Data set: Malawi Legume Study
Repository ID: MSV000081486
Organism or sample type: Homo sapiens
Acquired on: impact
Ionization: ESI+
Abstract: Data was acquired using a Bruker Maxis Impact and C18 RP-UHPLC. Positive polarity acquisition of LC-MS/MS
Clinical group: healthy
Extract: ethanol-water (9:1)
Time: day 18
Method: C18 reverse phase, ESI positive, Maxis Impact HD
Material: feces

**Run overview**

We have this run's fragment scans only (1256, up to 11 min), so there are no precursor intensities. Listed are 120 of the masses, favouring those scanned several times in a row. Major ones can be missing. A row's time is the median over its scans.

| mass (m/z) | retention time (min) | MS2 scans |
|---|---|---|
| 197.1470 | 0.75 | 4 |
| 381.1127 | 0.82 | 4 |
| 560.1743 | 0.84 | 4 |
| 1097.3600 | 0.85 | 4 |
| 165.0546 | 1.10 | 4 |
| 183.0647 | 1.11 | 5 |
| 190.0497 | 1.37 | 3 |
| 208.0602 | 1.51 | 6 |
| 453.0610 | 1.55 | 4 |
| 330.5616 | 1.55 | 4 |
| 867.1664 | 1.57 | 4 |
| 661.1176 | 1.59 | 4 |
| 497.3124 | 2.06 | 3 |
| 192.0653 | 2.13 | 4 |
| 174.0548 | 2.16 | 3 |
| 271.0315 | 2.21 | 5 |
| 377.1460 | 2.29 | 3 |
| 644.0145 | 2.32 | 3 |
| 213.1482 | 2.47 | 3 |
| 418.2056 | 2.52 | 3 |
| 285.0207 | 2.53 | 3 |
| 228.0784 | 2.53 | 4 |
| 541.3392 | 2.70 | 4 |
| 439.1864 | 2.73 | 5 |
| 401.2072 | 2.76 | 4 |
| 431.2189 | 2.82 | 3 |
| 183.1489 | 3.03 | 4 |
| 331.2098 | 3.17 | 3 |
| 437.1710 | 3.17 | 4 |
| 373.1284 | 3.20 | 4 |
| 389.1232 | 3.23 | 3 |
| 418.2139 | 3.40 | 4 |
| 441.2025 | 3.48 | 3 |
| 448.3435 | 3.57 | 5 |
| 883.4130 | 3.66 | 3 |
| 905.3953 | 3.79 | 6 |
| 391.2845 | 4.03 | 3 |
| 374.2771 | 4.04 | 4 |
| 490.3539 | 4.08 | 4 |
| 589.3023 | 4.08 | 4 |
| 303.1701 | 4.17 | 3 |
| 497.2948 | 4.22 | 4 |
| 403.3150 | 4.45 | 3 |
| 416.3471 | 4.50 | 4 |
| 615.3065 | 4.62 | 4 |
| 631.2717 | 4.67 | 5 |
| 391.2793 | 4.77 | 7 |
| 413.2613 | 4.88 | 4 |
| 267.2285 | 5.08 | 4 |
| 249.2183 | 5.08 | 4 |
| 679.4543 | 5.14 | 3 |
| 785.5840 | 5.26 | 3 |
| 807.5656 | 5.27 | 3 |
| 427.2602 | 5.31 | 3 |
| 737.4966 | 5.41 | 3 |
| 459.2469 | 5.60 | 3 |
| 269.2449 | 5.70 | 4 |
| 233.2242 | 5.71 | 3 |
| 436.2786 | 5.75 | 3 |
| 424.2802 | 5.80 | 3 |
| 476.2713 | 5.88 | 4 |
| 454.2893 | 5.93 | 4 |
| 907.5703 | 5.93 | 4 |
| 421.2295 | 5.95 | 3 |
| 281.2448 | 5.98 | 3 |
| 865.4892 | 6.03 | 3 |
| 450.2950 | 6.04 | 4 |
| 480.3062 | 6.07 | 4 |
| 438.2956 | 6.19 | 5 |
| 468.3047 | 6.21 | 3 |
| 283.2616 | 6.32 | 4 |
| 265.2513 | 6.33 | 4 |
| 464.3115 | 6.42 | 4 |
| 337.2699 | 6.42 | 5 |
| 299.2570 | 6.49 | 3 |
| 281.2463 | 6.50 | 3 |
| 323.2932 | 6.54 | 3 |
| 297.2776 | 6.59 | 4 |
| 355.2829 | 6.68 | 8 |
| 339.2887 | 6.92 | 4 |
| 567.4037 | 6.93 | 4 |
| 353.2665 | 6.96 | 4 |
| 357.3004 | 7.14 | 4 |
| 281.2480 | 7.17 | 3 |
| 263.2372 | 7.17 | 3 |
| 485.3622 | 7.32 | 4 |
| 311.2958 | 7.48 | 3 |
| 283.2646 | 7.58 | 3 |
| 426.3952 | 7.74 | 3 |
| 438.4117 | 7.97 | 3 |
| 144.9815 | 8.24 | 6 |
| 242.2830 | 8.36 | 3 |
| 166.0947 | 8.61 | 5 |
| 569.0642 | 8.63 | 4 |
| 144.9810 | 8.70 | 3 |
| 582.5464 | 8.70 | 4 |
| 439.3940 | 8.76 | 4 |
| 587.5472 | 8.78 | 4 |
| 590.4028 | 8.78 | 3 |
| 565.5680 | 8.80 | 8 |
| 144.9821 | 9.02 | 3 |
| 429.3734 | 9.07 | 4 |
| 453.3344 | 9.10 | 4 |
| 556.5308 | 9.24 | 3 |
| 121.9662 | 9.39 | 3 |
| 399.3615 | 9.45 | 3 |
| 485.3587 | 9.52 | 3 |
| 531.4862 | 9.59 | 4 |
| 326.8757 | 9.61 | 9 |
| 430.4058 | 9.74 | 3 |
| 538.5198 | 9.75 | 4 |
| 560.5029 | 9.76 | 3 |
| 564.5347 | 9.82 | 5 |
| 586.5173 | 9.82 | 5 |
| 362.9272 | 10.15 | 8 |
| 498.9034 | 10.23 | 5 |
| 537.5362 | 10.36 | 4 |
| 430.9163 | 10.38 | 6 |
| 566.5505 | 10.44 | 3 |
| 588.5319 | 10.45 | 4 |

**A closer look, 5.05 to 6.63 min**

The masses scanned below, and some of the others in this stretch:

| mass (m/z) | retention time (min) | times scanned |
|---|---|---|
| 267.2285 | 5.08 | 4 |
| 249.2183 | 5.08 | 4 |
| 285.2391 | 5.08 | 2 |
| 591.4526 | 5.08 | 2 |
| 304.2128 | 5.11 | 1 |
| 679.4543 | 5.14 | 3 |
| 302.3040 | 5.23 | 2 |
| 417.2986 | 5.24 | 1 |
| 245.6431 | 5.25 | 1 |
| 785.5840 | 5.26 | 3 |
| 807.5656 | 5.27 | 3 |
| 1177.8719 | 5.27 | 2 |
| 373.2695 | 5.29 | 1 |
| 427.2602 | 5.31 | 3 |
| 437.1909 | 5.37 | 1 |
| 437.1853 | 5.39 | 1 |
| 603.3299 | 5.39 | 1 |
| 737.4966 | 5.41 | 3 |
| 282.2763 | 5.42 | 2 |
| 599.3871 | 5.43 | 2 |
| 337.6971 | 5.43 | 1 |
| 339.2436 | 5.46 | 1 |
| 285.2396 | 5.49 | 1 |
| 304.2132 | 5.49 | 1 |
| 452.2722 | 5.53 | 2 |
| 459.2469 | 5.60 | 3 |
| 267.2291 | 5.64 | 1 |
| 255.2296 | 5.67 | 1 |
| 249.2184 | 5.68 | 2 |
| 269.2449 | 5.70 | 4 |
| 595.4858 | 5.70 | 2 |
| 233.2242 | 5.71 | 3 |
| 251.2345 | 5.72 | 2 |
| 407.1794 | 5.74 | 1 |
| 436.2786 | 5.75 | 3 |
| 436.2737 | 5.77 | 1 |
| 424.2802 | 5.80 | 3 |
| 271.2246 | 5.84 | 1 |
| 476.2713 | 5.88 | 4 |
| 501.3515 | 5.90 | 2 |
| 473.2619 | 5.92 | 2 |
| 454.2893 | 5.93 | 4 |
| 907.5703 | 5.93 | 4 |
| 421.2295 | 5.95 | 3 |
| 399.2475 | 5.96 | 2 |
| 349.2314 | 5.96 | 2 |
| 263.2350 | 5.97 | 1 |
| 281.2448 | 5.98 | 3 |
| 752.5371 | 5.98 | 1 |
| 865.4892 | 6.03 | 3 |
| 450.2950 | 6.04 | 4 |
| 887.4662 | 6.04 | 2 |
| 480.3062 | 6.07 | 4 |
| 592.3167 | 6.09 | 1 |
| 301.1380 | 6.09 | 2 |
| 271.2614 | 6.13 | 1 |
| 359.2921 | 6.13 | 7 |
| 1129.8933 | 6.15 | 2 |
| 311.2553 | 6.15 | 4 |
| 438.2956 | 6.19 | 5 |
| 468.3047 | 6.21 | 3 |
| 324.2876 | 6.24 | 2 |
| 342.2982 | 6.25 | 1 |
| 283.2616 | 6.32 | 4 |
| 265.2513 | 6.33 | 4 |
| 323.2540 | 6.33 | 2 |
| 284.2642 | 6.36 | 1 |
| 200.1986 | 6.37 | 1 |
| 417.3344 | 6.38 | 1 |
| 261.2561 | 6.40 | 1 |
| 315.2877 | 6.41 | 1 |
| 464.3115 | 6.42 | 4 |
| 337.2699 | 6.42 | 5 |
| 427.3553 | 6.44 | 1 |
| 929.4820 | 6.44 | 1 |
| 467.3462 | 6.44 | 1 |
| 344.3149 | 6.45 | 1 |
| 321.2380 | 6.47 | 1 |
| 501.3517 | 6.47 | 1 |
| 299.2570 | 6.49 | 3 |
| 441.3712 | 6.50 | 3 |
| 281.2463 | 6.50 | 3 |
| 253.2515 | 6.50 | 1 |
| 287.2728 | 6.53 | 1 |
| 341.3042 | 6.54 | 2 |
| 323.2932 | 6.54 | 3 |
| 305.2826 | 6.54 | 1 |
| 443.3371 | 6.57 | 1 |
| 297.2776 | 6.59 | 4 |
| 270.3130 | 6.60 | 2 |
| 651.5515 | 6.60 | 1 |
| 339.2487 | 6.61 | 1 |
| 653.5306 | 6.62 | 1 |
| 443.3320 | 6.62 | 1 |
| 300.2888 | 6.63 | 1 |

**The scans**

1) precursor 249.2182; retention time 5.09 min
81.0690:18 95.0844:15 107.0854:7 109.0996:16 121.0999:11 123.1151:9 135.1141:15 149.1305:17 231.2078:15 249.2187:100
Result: Tentative formulas, best first: C15H30NaO+ 0.10. Losses from the precursor: H2O to 231.2078.

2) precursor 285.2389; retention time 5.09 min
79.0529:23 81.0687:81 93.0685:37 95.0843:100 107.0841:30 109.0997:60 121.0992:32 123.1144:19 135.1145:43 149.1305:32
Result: No annotation.

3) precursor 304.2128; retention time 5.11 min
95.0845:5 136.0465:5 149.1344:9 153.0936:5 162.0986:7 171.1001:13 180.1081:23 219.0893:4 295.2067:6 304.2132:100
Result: Not annotated.

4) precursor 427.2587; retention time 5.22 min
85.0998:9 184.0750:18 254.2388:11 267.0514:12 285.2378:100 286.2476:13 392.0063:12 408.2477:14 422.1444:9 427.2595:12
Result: Not annotated.

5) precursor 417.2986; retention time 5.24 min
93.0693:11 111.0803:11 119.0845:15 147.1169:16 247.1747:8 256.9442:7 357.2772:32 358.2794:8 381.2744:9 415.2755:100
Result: Best ion formula, uncertain: C26H41O4+. A better scan would help confirm this.

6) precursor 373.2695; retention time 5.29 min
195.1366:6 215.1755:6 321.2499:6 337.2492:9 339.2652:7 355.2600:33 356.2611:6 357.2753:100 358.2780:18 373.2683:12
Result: Ion C19H37N2O5+; neutral C19H36N2O5, RDBE 3; structure open.
Peak assignments:
373.2683 precursor
355.2600 C19H35N2O4+ (H2O lost)
337.2492 C19H33N2O3+ (2 H2O lost)
215.1755 C11H23N2O2+
195.1366 C12H19O2+

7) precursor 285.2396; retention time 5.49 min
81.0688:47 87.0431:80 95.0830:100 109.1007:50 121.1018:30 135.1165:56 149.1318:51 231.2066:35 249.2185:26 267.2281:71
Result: Losses from the precursor: H2O to 267.2281, 2 H2O to 249.2185, 3 H2O to 231.2066. Low-mass fragments fit 87.0431 C4H7O2+.

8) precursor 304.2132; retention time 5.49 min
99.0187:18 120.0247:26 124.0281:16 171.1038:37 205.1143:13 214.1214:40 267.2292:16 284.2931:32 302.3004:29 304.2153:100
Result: No confident match or formula.

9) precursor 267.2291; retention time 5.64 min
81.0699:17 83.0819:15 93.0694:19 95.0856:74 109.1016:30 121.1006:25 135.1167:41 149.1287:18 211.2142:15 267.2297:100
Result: No confident match or formula.

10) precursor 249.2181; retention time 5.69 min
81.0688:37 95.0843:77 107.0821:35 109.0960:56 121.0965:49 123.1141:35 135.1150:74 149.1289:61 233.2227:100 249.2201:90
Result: Low-mass fragments fit 121.0965 C4H13N2O2+.

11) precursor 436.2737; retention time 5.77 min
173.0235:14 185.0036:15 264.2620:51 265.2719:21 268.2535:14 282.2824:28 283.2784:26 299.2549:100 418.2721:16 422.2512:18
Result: No annotation.

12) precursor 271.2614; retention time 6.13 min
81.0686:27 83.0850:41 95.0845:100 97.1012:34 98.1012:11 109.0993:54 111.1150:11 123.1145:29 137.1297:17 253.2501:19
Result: Losses from the precursor: H2O to 253.2501. Low-mass fragments fit 97.1012 C7H13+, 83.0850 C6H11+.

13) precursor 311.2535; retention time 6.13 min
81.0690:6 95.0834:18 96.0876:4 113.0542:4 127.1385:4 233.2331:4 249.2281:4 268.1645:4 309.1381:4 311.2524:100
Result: No confident match or formula.

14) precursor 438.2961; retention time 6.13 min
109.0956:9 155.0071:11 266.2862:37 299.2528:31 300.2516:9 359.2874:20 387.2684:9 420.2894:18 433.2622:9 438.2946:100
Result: Composition C21H45NO6P+; not identified further. A better scan would help confirm this.

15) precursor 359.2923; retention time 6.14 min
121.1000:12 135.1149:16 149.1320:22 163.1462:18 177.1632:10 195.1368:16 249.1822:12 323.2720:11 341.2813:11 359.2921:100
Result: [M+H-H2O]+ of C24H40O3; best candidate, uncertain: Lithocholic acid, CC(CCC(=O)O)C1CCC2C3CCC4CC(O)CCC4(C)C3CCC12C. Confidence 0.52. Class: Steroids and steroid derivatives.
Peak assignments:
359.2921 precursor
323.2720 C24H35+ (2 H2O lost)
195.1368 C12H19O2+
177.1632 C13H21+
149.1320 C11H17+
121.1000 C9H13+
Ranked candidates for C24H40O3 [M+H-H2O]+:
Lithocholic acid, CC(CCC(=O)O)C1CCC2C3CCC4CC(O)CCC4(C)C3CCC12C: 0.52
CC(CCC(=O)O)C1CCC2C3CCC4(O)CCCCC4(C)C3CCC12C: 0.04
CC(CCC(=O)O)C1CCC2C3CCC4CCCC(O)C4(C)C3CCC12C: 0.04
none of these: 0.40

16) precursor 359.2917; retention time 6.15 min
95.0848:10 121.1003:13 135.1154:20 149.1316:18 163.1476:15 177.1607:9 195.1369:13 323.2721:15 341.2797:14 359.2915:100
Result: Best ion formula, uncertain: C24H39O2+. A better scan would help confirm this. Confidence 0.75.
Peak assignments:
359.2915 precursor
323.2721 C24H35+ (2 H2O lost)
195.1369 C12H19O2+
163.1476 C12H19+
149.1316 C11H17+
121.1003 C9H13+
95.0848 C7H11+

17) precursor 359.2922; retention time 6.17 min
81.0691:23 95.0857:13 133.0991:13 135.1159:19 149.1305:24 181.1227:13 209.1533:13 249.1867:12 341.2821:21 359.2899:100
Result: Losses from the precursor: H2O to 341.2821. Low-mass fragments fit 95.0857 C7H11+.

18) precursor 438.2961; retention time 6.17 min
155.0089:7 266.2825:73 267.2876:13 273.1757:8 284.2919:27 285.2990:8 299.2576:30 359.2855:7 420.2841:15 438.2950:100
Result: Tentatively the lipid LPE O-16:1 (C21H44NO6P, [M+H]+). Confidence 0.56.
Peak assignments:
438.2950 precursor
299.2576 C18H35O3+
266.2825 C18H36N+

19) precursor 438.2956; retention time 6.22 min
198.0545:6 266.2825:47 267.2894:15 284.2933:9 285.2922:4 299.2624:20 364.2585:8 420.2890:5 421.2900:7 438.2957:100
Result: Tentatively the lipid LPE O-16:1 (C21H44NO6P, [M+H]+). A better scan would help confirm this. Confidence 0.59.
Peak assignments:
438.2957 precursor
420.2890 C21H43NO5P+ (H2O lost)
364.2585 C18H39NO4P+ (C3H6O2 lost)
284.2933 C18H38NO+
266.2825 C18H36N+

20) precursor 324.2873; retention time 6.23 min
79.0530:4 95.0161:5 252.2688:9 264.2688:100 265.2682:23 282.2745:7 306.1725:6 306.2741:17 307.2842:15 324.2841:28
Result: Composition C20H38NO2+; not identified further. A better scan would help confirm this. Confidence 0.91.
Peak assignments:
264.2688 C18H34N+ (C2H4O2 lost)
252.2688 C17H34N+ (C3H4O2 lost)
79.0530 C6H7+

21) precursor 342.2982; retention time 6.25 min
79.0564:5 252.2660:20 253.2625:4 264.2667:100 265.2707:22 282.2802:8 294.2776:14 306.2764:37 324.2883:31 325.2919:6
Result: Likely the lipid Cer 20:1;O2 (C20H39NO3, [M+H]+). Confidence 0.77.
Peak assignments:
324.2883 C20H38NO2+ (H2O lost)
294.2776 C19H36NO+ (CH4O2 lost)
282.2802 C18H36NO+ (C2H4O2 lost)
264.2667 C18H34N+ (C2H6O3 lost)

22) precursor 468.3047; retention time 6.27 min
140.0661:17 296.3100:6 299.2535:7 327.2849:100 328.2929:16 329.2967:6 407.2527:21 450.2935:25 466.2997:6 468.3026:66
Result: Losses from the precursor: H2O to 450.2935, C2H8NO4P to 327.2849.

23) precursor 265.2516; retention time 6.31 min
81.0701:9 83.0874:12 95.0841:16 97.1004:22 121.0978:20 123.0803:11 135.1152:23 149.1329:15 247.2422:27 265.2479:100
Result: Losses from the precursor: H2O to 247.2422. Low-mass fragments fit 149.1329 C11H17+, 97.1004 C7H13+, 81.0701 C6H9+.

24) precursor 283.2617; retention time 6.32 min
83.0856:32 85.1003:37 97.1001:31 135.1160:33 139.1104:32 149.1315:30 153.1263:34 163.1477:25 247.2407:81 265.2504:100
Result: Composition C18H35O2+; not identified further. Confidence 1.00. Class: Fatty Acyls.
Peak assignments:
247.2407 C18H31+ (2 H2O lost)
153.1263 C10H17O+
149.1315 C11H17+
135.1160 C10H15+
97.1001 C7H13+
85.1003 C6H13+
83.0856 C6H11+

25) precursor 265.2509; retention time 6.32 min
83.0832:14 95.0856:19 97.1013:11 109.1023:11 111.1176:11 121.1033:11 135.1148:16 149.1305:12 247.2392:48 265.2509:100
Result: Composition C18H33O+; not identified further. A better scan would help confirm this.

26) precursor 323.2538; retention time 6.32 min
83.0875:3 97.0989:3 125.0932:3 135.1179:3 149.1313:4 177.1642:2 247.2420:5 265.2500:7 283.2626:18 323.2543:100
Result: Best ion formula, uncertain: C18H36NaO3+. Confidence 0.85.
Peak assignments:
323.2543 precursor
283.2626 C18H35O2+ (HNaO lost)
265.2500 C16H34NaO+ (C2H2O2 lost)
247.2420 C18H31+
177.1642 C13H21+
135.1179 C10H15+
125.0932 C6H14NaO+

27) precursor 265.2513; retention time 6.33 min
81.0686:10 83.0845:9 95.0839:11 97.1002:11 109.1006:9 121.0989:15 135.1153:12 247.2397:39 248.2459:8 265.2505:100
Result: Composition C18H33O+; not identified further. A better scan would help confirm this.

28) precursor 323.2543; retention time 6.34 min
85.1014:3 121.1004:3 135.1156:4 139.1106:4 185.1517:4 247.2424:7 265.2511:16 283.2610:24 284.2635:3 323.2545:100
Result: Best ion formula, uncertain: C18H36NaO3+. Confidence 0.85.
Peak assignments:
323.2545 precursor
283.2610 C18H35O2+ (HNaO lost)
247.2424 C18H31+
121.1004 C9H13+
85.1014 C6H13+

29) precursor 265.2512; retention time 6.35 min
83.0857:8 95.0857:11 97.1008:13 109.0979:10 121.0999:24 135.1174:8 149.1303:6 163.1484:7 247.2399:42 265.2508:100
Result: Composition C18H33O+; not identified further. A better scan would help confirm this.

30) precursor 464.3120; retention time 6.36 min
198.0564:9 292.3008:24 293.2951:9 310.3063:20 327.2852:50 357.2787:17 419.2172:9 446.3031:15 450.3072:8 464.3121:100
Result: Composition C23H47NO6P+; not identified further. A better scan would help confirm this.

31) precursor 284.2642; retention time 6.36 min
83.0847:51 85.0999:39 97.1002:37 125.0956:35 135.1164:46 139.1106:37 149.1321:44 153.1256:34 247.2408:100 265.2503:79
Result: Composition C18H35O2+; not identified further. What was isolated is the M+1 isotope of that ion. Confidence 0.97.

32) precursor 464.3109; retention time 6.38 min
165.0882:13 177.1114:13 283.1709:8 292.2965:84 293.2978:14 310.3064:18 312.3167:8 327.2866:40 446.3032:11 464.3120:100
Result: Composition C23H47NO6P+; not identified further. A better scan would help confirm this.

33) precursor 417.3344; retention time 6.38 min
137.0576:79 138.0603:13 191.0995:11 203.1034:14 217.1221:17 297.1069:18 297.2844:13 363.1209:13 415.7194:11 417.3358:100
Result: Best ion formula, uncertain: C27H45O3+. A better scan would help confirm this. Some main peaks are unassigned, so the spectrum may be mixed.

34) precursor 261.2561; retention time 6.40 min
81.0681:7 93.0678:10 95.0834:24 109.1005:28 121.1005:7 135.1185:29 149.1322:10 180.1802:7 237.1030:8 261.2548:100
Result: Low-mass fragments fit 149.1322 C11H17+.

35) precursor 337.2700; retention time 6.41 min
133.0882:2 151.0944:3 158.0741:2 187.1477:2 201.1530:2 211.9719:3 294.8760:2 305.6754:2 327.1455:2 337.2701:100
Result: Composition C19H38NaO3+; not identified further. Another ion of the same compound would help confirm this.

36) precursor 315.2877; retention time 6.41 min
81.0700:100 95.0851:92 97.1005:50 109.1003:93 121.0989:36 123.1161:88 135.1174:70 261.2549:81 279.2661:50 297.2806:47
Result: Likely formula C19H38O3 ([M+H]+, ion C19H39O3+). Confidence 0.90.
Peak assignments:
297.2806 C19H37O2+ (H2O lost)
135.1174 C10H15+
123.1161 C9H15+
109.1003 C8H13+
97.1005 C7H13+
95.0851 C7H11+
81.0700 C6H9+

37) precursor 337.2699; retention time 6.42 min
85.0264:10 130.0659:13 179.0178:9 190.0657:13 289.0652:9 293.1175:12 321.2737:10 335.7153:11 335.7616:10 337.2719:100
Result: Elutes with scan 36, and together they fit one molecule, C19H38O3, as [M+H]+ there and [M+Na]+ here. So this ion is probably C19H38NaO3+.

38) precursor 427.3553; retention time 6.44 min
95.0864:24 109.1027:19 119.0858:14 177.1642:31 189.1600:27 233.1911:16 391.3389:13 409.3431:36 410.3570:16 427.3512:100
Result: Tentative formulas, best first: C24H47N2O4+ 0.45; C27H48NaO2+ 0.09. Losses from the precursor: H2O to 409.3431. Low-mass fragments fit 119.0858 C9H11+, 95.0864 C7H11+.

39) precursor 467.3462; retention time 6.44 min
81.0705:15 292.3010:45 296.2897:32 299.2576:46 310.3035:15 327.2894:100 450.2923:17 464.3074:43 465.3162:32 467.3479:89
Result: Low-mass fragments fit 81.0705 C6H9+.

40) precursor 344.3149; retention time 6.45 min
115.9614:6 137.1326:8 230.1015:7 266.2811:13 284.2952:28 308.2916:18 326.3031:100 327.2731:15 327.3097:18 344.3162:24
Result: Tentatively the lipid Cer 20:0;O2 (C20H41NO3, [M+H]+). A better scan would help confirm this. Confidence 0.54.
Peak assignments:
344.3162 precursor
326.3031 C20H40NO2+ (H2O lost)
284.2952 C18H38NO+ (C2H4O2 lost)
137.1326 C10H17+

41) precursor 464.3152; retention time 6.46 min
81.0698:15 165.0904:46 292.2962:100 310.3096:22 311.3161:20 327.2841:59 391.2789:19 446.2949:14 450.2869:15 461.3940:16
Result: Low-mass fragments fit 81.0698 C6H9+.

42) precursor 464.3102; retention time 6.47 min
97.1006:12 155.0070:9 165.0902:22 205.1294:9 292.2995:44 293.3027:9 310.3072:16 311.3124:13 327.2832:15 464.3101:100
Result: Composition C23H47NO6P+; not identified further. A better scan would help confirm this.

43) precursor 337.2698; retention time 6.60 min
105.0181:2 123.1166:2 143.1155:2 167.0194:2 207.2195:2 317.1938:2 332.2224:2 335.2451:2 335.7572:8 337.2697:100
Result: Comes out with scan 36, and together they fit one molecule, C19H38O3, as [M+H]+ there and [M+Na]+ here. Going by this scan only: Low-mass fragments fit 123.1166 C9H15+, 105.0181 C3H5O4+.

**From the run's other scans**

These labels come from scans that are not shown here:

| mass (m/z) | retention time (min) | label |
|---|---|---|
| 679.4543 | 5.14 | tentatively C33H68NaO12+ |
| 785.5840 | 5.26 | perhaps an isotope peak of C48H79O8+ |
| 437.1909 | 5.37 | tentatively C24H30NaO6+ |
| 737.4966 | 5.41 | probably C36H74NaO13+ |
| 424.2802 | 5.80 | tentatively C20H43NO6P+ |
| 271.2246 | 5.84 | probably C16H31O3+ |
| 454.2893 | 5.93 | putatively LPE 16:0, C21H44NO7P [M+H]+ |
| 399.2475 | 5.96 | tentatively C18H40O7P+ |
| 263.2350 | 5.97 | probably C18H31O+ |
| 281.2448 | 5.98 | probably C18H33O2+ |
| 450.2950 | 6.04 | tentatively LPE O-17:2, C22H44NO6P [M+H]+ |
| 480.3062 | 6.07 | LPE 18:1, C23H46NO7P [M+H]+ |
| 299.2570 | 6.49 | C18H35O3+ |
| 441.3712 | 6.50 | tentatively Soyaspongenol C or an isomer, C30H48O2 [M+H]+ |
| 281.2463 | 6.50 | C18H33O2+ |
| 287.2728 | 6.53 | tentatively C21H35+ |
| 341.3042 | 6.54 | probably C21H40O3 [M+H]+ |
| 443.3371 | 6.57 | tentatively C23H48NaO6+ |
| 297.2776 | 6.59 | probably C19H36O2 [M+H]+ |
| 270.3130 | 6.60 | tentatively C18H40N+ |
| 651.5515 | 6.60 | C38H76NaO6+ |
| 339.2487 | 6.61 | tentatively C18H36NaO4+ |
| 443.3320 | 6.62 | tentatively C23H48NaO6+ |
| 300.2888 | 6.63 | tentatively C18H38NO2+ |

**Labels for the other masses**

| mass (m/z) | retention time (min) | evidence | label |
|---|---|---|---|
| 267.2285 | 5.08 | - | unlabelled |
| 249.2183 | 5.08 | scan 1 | unlabelled |
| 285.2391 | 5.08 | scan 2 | unlabelled |
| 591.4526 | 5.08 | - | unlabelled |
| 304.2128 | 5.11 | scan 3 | unlabelled |
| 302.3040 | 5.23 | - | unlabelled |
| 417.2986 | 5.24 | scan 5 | tentatively C26H41O4+ |
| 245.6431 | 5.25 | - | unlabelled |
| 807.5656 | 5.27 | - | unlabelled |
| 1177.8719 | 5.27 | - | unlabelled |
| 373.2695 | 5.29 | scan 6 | C19H37N2O5+ |
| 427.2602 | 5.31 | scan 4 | unlabelled |
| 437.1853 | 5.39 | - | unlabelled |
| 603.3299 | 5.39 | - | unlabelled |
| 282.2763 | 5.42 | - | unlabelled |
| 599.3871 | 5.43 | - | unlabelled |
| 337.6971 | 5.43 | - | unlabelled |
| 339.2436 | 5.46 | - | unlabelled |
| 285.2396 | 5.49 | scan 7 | unlabelled |
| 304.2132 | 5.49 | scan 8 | unlabelled |
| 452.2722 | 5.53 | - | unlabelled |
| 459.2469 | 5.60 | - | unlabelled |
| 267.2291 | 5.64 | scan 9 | unlabelled |
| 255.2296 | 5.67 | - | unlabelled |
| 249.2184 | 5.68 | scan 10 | unlabelled |
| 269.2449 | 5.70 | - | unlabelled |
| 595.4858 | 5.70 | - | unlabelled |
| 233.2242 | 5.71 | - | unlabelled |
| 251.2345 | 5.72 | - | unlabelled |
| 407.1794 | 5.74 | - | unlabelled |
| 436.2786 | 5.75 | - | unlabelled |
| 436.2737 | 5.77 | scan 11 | unlabelled |
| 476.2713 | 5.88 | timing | probably [M+Na]+ of the molecule that gives 454.2893 (putatively LPE 16:0) |
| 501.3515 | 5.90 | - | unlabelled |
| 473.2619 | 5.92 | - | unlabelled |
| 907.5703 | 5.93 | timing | probably [2M+H]+ of the molecule that gives 454.2893 (putatively LPE 16:0) |
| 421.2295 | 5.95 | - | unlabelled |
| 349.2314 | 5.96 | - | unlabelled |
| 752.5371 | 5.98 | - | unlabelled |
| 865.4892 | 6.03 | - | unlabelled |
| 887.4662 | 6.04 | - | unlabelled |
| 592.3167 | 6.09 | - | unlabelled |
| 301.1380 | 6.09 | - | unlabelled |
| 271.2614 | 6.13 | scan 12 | unlabelled |
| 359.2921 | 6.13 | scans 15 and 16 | tentatively Lithocholic acid, C24H40O3 [M+H-H2O]+ |
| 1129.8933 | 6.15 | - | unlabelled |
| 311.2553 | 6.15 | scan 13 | unlabelled |
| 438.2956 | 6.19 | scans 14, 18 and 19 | tentatively LPE O-16:1, C21H44NO6P [M+H]+ |
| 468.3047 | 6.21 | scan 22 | unlabelled |
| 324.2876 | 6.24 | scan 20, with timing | probably [M+H-H2O]+ of the molecule that gives 342.2982 (likely Cer 20:1;O2) |
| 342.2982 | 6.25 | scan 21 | likely Cer 20:1;O2, C20H39NO3 [M+H]+ |
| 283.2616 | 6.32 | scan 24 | C18H35O2+ |
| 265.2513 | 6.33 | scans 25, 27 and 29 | probably C18H33O+ |
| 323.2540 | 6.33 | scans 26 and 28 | tentatively C18H36NaO3+ |
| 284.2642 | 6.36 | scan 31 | perhaps an isotope peak of C18H35O2+ |
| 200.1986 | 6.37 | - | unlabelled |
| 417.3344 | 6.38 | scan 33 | tentatively C27H45O3+ (the spectrum may be mixed) |
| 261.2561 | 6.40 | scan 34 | unlabelled |
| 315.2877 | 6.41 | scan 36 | probably C19H38O3 [M+H]+ |
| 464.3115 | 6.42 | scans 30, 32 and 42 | probably C23H47NO6P+ |
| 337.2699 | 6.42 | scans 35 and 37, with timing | probably [M+Na]+ of the molecule that gives 315.2877 (C19H38O3) |
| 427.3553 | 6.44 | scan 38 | unlabelled |
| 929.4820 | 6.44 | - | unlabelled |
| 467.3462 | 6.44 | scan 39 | unlabelled |
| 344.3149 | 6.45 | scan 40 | tentatively Cer 20:0;O2, C20H41NO3 [M+H]+ |
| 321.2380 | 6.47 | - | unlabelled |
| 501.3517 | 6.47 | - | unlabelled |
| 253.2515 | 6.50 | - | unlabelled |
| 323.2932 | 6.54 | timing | probably [M+H-H2O]+ of the molecule that gives 341.3042 (C21H40O3) |
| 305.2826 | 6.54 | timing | probably [M+H-2H2O]+ of the molecule that gives 341.3042 (C21H40O3) |
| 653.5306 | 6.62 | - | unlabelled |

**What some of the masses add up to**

- At 5.93 min, 3 masses probably come from one molecule, putatively LPE 16:0 (C21H44NO7P): 454.2893 [M+H]+, 476.2713 [M+Na]+ and 907.5703 [2M+H]+.
- At 6.25 min, 2 masses probably come from one molecule, likely Cer 20:1;O2 (C20H39NO3): 342.2982 [M+H]+ and 324.2876 [M+H-H2O]+.
- At 6.41 min, 2 masses probably come from one molecule, C19H38O3: 315.2877 [M+H]+ and 337.2699 [M+Na]+.
- At 6.54 min, 3 masses probably come from one molecule, C21H40O3: 341.3042 [M+H]+, 323.2932 [M+H-H2O]+ and 305.2826 [M+H-2H2O]+.